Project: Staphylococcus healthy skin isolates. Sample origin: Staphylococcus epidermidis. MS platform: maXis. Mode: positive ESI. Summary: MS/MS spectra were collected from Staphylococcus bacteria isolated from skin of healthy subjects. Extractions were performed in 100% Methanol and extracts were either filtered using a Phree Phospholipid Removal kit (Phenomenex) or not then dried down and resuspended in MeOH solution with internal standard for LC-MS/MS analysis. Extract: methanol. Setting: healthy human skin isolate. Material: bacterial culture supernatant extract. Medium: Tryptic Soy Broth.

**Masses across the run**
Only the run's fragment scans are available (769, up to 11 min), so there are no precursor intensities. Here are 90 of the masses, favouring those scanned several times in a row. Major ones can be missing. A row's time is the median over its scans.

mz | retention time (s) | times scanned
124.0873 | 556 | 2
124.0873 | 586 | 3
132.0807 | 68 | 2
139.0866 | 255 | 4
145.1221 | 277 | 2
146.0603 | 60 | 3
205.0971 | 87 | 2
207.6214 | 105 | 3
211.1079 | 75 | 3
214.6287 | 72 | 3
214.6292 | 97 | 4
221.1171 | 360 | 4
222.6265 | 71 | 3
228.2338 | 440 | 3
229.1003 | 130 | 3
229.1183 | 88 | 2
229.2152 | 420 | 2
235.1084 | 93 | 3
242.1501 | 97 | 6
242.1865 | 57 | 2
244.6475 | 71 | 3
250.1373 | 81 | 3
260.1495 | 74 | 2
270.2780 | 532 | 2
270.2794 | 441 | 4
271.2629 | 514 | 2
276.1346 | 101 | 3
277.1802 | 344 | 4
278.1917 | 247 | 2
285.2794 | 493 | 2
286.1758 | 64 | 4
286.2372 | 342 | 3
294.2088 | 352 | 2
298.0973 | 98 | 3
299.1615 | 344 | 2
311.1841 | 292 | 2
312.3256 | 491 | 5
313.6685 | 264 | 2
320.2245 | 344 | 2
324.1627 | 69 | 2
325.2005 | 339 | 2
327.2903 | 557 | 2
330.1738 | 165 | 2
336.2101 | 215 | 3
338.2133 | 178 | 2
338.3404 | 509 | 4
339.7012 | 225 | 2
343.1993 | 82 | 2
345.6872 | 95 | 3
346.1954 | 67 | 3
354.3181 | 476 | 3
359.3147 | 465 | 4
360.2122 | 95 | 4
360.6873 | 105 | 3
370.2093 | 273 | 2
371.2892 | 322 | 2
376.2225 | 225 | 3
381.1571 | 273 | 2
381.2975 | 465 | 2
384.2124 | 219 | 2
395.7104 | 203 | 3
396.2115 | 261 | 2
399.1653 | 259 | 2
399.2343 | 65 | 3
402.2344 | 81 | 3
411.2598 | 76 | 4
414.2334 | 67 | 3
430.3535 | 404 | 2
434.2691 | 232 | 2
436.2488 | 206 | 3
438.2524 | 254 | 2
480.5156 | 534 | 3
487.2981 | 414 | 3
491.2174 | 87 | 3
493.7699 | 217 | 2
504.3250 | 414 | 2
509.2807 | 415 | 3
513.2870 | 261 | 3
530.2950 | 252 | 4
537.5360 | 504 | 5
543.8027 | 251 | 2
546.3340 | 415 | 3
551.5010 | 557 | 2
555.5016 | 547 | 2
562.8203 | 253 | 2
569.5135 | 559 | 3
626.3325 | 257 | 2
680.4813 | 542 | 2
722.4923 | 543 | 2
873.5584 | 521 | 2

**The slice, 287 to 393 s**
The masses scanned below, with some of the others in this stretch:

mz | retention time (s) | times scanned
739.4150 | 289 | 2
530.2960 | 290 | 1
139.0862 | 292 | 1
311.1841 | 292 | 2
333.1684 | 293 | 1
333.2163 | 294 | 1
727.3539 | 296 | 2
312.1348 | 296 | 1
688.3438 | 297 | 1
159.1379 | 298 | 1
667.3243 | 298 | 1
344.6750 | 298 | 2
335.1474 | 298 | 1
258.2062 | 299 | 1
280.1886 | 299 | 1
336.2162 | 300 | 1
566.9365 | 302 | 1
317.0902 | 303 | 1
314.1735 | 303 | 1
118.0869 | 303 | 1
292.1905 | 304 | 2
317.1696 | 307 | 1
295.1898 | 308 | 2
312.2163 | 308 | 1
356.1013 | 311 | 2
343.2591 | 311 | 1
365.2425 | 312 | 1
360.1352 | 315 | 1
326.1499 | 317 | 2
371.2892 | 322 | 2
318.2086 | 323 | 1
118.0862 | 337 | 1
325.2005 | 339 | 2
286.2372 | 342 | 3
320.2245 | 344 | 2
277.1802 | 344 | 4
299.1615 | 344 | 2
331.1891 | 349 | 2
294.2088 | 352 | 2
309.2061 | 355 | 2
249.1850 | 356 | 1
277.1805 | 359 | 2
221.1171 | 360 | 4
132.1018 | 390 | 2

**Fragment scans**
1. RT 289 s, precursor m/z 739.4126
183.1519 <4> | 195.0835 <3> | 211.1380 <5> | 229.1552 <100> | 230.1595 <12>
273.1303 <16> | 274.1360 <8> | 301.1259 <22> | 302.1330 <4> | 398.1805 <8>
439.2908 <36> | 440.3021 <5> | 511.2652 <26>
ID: C37H55N8O8+; most likely C37H54N8O8 as [M+H]+. No structure assigned. Confidence 0.80.

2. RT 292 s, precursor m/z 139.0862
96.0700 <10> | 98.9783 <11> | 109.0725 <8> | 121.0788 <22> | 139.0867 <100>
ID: C7H11N2O+; most likely C7H10N2O as [M+H]+. No structure assigned.

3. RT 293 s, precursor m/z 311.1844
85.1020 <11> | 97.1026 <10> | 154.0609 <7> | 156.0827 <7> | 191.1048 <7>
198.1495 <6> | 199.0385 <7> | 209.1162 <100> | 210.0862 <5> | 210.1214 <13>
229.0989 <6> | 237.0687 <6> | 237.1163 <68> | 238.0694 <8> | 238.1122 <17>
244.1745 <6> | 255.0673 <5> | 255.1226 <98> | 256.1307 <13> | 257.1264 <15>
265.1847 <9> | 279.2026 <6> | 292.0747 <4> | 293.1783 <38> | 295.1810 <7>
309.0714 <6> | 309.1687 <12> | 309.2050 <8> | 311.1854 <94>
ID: Neutral losses: C4H8 to 255.1226. Assigned product ions: 255.1226 C13H19O5+, 209.1162 C12H17O3+, 85.1020 C6H13+. C17H27O5+; most likely C17H26O5 as [M+H]+. No structure assigned. Confidence 0.76.

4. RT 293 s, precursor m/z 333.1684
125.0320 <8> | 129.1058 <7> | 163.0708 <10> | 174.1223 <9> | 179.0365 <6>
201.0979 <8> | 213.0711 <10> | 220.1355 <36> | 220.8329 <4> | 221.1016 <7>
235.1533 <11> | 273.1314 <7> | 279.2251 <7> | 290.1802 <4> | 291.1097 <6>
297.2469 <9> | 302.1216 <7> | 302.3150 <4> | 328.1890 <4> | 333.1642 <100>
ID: Elutes with scan 3, and together they fit one molecule, C17H26O5, as [M+H]+ there and [M+Na]+ here. That would make the ion C17H26NaO5+.

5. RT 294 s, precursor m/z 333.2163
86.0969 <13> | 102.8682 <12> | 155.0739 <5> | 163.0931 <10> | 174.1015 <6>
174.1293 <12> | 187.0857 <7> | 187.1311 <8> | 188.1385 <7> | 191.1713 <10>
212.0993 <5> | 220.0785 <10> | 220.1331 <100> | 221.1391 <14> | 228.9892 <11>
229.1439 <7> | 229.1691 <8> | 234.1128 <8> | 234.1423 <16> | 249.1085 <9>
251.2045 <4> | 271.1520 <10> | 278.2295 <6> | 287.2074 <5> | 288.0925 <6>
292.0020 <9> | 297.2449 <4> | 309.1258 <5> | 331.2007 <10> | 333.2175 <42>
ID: Peaks explained: 234.1128 C13H16NO3+, 229.1691 C15H21N2+, 220.1331 C13H18NO2+, 187.1311 C10H19O3+, 174.1293 C12H16N+, 86.0969 C5H12N+. Best ion formula, uncertain: C19H29N2O3+. Confidence 0.59.

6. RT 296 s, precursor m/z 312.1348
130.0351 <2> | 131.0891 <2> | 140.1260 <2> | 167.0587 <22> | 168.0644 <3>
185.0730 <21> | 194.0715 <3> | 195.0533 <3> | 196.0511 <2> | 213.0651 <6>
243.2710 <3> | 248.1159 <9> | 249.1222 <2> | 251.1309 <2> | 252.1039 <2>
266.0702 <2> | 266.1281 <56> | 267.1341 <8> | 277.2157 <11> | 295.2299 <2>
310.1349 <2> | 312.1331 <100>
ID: Neutral losses: CH2O2 to 266.1281. Peaks explained: 266.1281 C16H16N3O+, 167.0587 C11H7N2+. [M+H]+ of C17H17N3O3; best candidate, uncertain: CC(C)C(NC(=O)c1cc2c(cn1)[nH]c1ccccc12)C(=O)O. Confidence 0.54.
Ranked candidates for C17H17N3O3 [M+H]+:
  CC(C)C(NC(=O)c1cc2c(cn1)[nH]c1ccccc12)C(=O)O: 54%
  CC(C)C(NC(=O)c1nccc2c1[nH]c1ccccc12)C(=O)O (in silico): 5%
  something else: 41%

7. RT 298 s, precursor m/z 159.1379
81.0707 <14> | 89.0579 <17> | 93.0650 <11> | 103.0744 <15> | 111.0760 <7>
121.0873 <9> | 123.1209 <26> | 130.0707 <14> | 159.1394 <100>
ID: Neutral losses: C4H8 to 103.0744. Best ion formula, uncertain: C9H19O2+.

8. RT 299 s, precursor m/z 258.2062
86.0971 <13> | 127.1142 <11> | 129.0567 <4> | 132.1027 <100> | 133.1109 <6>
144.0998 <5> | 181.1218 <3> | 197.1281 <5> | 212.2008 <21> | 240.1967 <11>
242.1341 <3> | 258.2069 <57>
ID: Peaks explained: 212.2008 C13H26NO+, 132.1027 C6H14NO2+. C14H28NO3+; most likely C14H27NO3 as [M+H]+. No structure assigned. Confidence 0.94. Likely class: Carboxylic acids and derivatives.
Ranked candidates for C14H27NO3 [M+H]+:
  Leu-C8:0, CCCCCCCC(=O)NC(CC(C)C)C(=O)O: 14%
  3-methyl-2-(octanoylamino)pentanoic acid, CCCCCCCC(=O)NC(C(=O)O)C(C)CC (in silico): 6%
  something else: 80%

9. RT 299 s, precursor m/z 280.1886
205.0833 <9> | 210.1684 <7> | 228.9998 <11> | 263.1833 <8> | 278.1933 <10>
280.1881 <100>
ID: Appears at about the same time as scan 8, and the two masses fit one molecule, C14H27NO3, as [M+H]+ there and [M+Na]+ here. That would make the ion C14H27NNaO3+.

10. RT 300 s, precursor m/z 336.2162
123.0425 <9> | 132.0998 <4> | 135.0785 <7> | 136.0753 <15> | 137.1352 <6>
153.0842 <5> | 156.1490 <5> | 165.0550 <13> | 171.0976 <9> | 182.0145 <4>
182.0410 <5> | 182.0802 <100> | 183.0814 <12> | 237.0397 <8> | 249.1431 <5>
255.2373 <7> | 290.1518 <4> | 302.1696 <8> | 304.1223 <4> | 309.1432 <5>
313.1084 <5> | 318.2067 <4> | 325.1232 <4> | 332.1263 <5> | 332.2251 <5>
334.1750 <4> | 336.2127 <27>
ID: Assigned product ions: 182.0802 C9H12NO3+, 136.0753 C8H10NO+. Likely C10:0 N-Acyl Tyrosine, CCCCCCCCCC(=O)NC(Cc1ccc(O)cc1)C(=O)O or a close isomer (C19H29NO4, [M+H]+). Confidence 0.75. Likely class: Carboxylic acids and derivatives.
Ranked candidates for C19H29NO4 [M+H]+:
  C10:0 N-Acyl Tyrosine, CCCCCCCCCC(=O)NC(Cc1ccc(O)cc1)C(=O)O: 43%
  something else: 57%

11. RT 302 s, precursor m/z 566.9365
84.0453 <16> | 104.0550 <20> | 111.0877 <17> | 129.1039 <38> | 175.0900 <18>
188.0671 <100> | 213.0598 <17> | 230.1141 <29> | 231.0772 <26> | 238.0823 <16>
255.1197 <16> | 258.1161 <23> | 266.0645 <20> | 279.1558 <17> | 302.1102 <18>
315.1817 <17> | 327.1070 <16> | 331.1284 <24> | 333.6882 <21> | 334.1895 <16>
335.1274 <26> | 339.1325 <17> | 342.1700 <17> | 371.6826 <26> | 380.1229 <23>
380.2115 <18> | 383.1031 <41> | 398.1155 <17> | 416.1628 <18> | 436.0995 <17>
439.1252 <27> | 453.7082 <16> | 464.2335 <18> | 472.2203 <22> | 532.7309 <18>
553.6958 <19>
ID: By mass alone: 129.1039 C6H13N2O+, 84.0453 C4H6NO+. Possible markers: 84.0453 (glutamate or glutamine fragment).

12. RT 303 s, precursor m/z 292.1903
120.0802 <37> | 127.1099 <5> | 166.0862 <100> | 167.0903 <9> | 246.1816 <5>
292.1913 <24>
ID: Fragments: 166.0862 C9H12NO2+, 120.0802 C8H10N+. C17H25NO3, seen as [M+H]+. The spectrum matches Phe-C8:0, CCCCCCCC(=O)NC(Cc1ccccc1)C(=O)O (MSI level 2).

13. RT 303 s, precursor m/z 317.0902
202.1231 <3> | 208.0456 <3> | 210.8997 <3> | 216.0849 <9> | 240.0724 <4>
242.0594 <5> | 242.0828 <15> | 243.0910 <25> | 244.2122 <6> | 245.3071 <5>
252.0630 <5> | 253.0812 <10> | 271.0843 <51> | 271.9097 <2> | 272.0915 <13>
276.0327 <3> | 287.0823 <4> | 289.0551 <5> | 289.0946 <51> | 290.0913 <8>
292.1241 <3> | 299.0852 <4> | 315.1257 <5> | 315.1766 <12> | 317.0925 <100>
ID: Fragment formulas: 289.0946 C18H13N2O2+, 271.0843 C18H11N2O+, 252.0630 C15H10NO3+, 243.0910 C17H11N2+. C19H13N2O3+; most likely C19H12N2O3 as [M+H]+. No structure assigned. Confidence 0.92.
Ranked candidates for C19H12N2O3 [M+H]+:
  1-benzoyl-9H-pyrido[3,4-b]indole-3-carboxylic acid, O=C(O)c1cc2c([nH]c3ccccc32)c(C(=O)c2ccccc2)n1: 16%
  something else: 84%

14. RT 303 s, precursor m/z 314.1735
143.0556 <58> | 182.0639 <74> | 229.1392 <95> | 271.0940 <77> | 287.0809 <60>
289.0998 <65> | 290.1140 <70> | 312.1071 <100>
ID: Elutes with scan 12, and together they fit one molecule, C17H25NO3, as [M+H]+ there and [M+Na]+ here. The ion is then C17H25NNaO3+.

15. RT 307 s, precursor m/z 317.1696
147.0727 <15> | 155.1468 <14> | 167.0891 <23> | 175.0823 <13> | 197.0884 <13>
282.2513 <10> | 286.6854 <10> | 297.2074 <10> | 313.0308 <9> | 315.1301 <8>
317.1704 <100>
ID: Best ion formula, uncertain: C17H26NaO4+. This ion alone may not settle the call.

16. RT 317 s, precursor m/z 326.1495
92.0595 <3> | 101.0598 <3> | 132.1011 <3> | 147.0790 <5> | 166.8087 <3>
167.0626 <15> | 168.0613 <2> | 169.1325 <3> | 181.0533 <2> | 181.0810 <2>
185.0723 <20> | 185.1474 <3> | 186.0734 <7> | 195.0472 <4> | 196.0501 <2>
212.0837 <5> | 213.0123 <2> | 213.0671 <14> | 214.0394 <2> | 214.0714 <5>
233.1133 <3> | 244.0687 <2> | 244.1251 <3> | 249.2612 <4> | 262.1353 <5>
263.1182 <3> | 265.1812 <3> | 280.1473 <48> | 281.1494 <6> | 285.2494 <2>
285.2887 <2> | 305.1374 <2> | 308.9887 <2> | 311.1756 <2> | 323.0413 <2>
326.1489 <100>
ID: Fragments: 280.1473 C17H18N3O+, 262.1353 C17H16N3+, 185.0723 C11H9N2O+. C18H20N3O3+; most likely C18H19N3O3 as [M+H]+. No structure assigned. Confidence 0.92.
Ranked candidates for C18H19N3O3 [M+H]+:
  CC(C)CC(NC(=O)c1cc2c(cn1)[nH]c1ccccc12)C(=O)O: 51%
  CCC(C)C(NC(=O)c1cc2c(cn1)[nH]c1ccccc12)C(=O)O: 7%
  something else: 42%

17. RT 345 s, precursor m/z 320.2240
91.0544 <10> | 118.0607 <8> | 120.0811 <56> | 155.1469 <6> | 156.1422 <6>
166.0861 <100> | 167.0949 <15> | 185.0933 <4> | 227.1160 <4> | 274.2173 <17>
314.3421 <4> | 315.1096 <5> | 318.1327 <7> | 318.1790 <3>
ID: Losses: CH2O2 (formic acid (or H2O + CO)) to 274.2173. Characteristic ions: 120.0811 phenylalanine immonium. C19H29NO3, [M+H]+: Phe-C10:0 or an isomer (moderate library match). C(=O)(CCCCCCCCC)NC(Cc1ccccc1)C(=O)O

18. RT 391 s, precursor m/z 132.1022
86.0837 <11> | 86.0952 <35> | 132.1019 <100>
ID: C6H14NO2+; most likely C6H13NO2 as [M+H]+. No structure assigned. Confidence 0.92.
Ranked candidates for C6H13NO2 [M+H]+:
  Leucine, CC(C)CC(N)C(=O)O: 8%
  Isoleucine, CCC(C)C(N)C(=O)O: 8%
  N,N-Diethylglycine, CCN(CC)CC(=O)O: 4%
  N-Methylvaline, CNC(C(=O)O)C(C)C: 3%
  something else: 77%

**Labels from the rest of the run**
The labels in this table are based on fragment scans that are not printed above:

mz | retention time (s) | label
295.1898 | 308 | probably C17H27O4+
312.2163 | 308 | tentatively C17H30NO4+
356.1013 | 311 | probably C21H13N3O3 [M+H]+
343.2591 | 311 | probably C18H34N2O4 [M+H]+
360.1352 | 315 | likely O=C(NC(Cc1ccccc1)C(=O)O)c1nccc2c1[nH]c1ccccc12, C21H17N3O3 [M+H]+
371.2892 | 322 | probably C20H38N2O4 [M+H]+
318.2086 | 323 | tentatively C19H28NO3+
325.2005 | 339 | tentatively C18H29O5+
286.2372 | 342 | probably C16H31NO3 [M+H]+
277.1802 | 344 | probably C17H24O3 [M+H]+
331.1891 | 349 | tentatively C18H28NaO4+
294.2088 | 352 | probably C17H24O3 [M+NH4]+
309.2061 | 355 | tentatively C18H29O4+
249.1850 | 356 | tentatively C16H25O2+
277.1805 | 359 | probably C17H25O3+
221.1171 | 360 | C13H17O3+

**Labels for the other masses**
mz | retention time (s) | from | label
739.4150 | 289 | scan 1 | probably C37H54N8O8 [M+H]+
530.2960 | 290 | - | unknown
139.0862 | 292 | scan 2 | probably C7H10N2O [M+H]+
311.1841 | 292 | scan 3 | probably C17H26O5 [M+H]+
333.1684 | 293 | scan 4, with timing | probably [M+Na]+ of the molecule that gives 311.1841 (C17H26O5)
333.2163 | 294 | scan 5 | tentatively C19H29N2O3+
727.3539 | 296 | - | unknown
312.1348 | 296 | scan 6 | tentatively CC(C)C(NC(=O)c1cc2c(cn1)[nH]c1ccccc12)C(=O)O, C17H17N3O3 [M+H]+
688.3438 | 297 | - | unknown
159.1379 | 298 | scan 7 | tentatively C9H19O2+
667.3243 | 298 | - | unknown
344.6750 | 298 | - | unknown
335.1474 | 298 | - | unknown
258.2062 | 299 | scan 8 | probably C14H27NO3 [M+H]+
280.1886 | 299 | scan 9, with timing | probably [M+Na]+ of the molecule that gives 258.2062 (C14H27NO3)
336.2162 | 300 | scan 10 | likely C10:0 N-Acyl Tyrosine or an isomer, C19H29NO4 [M+H]+
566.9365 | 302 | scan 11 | unknown
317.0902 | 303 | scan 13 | probably C19H12N2O3 [M+H]+
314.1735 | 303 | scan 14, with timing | probably [M+Na]+ of the molecule that gives 292.1905 (putatively Phe-C8:0)
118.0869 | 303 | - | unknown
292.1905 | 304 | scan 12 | putatively Phe-C8:0, C17H25NO3 [M+H]+
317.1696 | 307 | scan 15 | tentatively C17H26NaO4+
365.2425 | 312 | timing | probably [M+Na]+ of the molecule that gives 343.2591 (C18H34N2O4)
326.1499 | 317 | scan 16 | probably C18H19N3O3 [M+H]+
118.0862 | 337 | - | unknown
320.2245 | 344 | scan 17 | tentatively Phe-C10:0 or an isomer, C19H29NO3 [M+H]+
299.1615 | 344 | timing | probably [M+Na]+ of the molecule that gives 277.1802 (C17H24O3)
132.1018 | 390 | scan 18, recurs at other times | probably C6H13NO2 [M+H]+ (perhaps background, or a peak's tail)

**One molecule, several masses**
- At 292 s, 2 masses probably come from one molecule, C17H26O5: 311.1841 [M+H]+ and 333.1684 [M+Na]+.
- At 299 s, 2 masses probably come from one molecule, C14H27NO3: 258.2062 [M+H]+ and 280.1886 [M+Na]+.
- At 304 s, 2 masses probably come from one molecule, putatively Phe-C8:0 (C17H25NO3): 292.1905 [M+H]+ and 314.1735 [M+Na]+.
- At 311 s, 2 masses probably come from one molecule, C18H34N2O4: 343.2591 [M+H]+ and 365.2425 [M+Na]+.
- At 344 s, 2 masses probably come from one molecule, C17H24O3: 277.1802 [M+H]+ and 299.1615 [M+Na]+.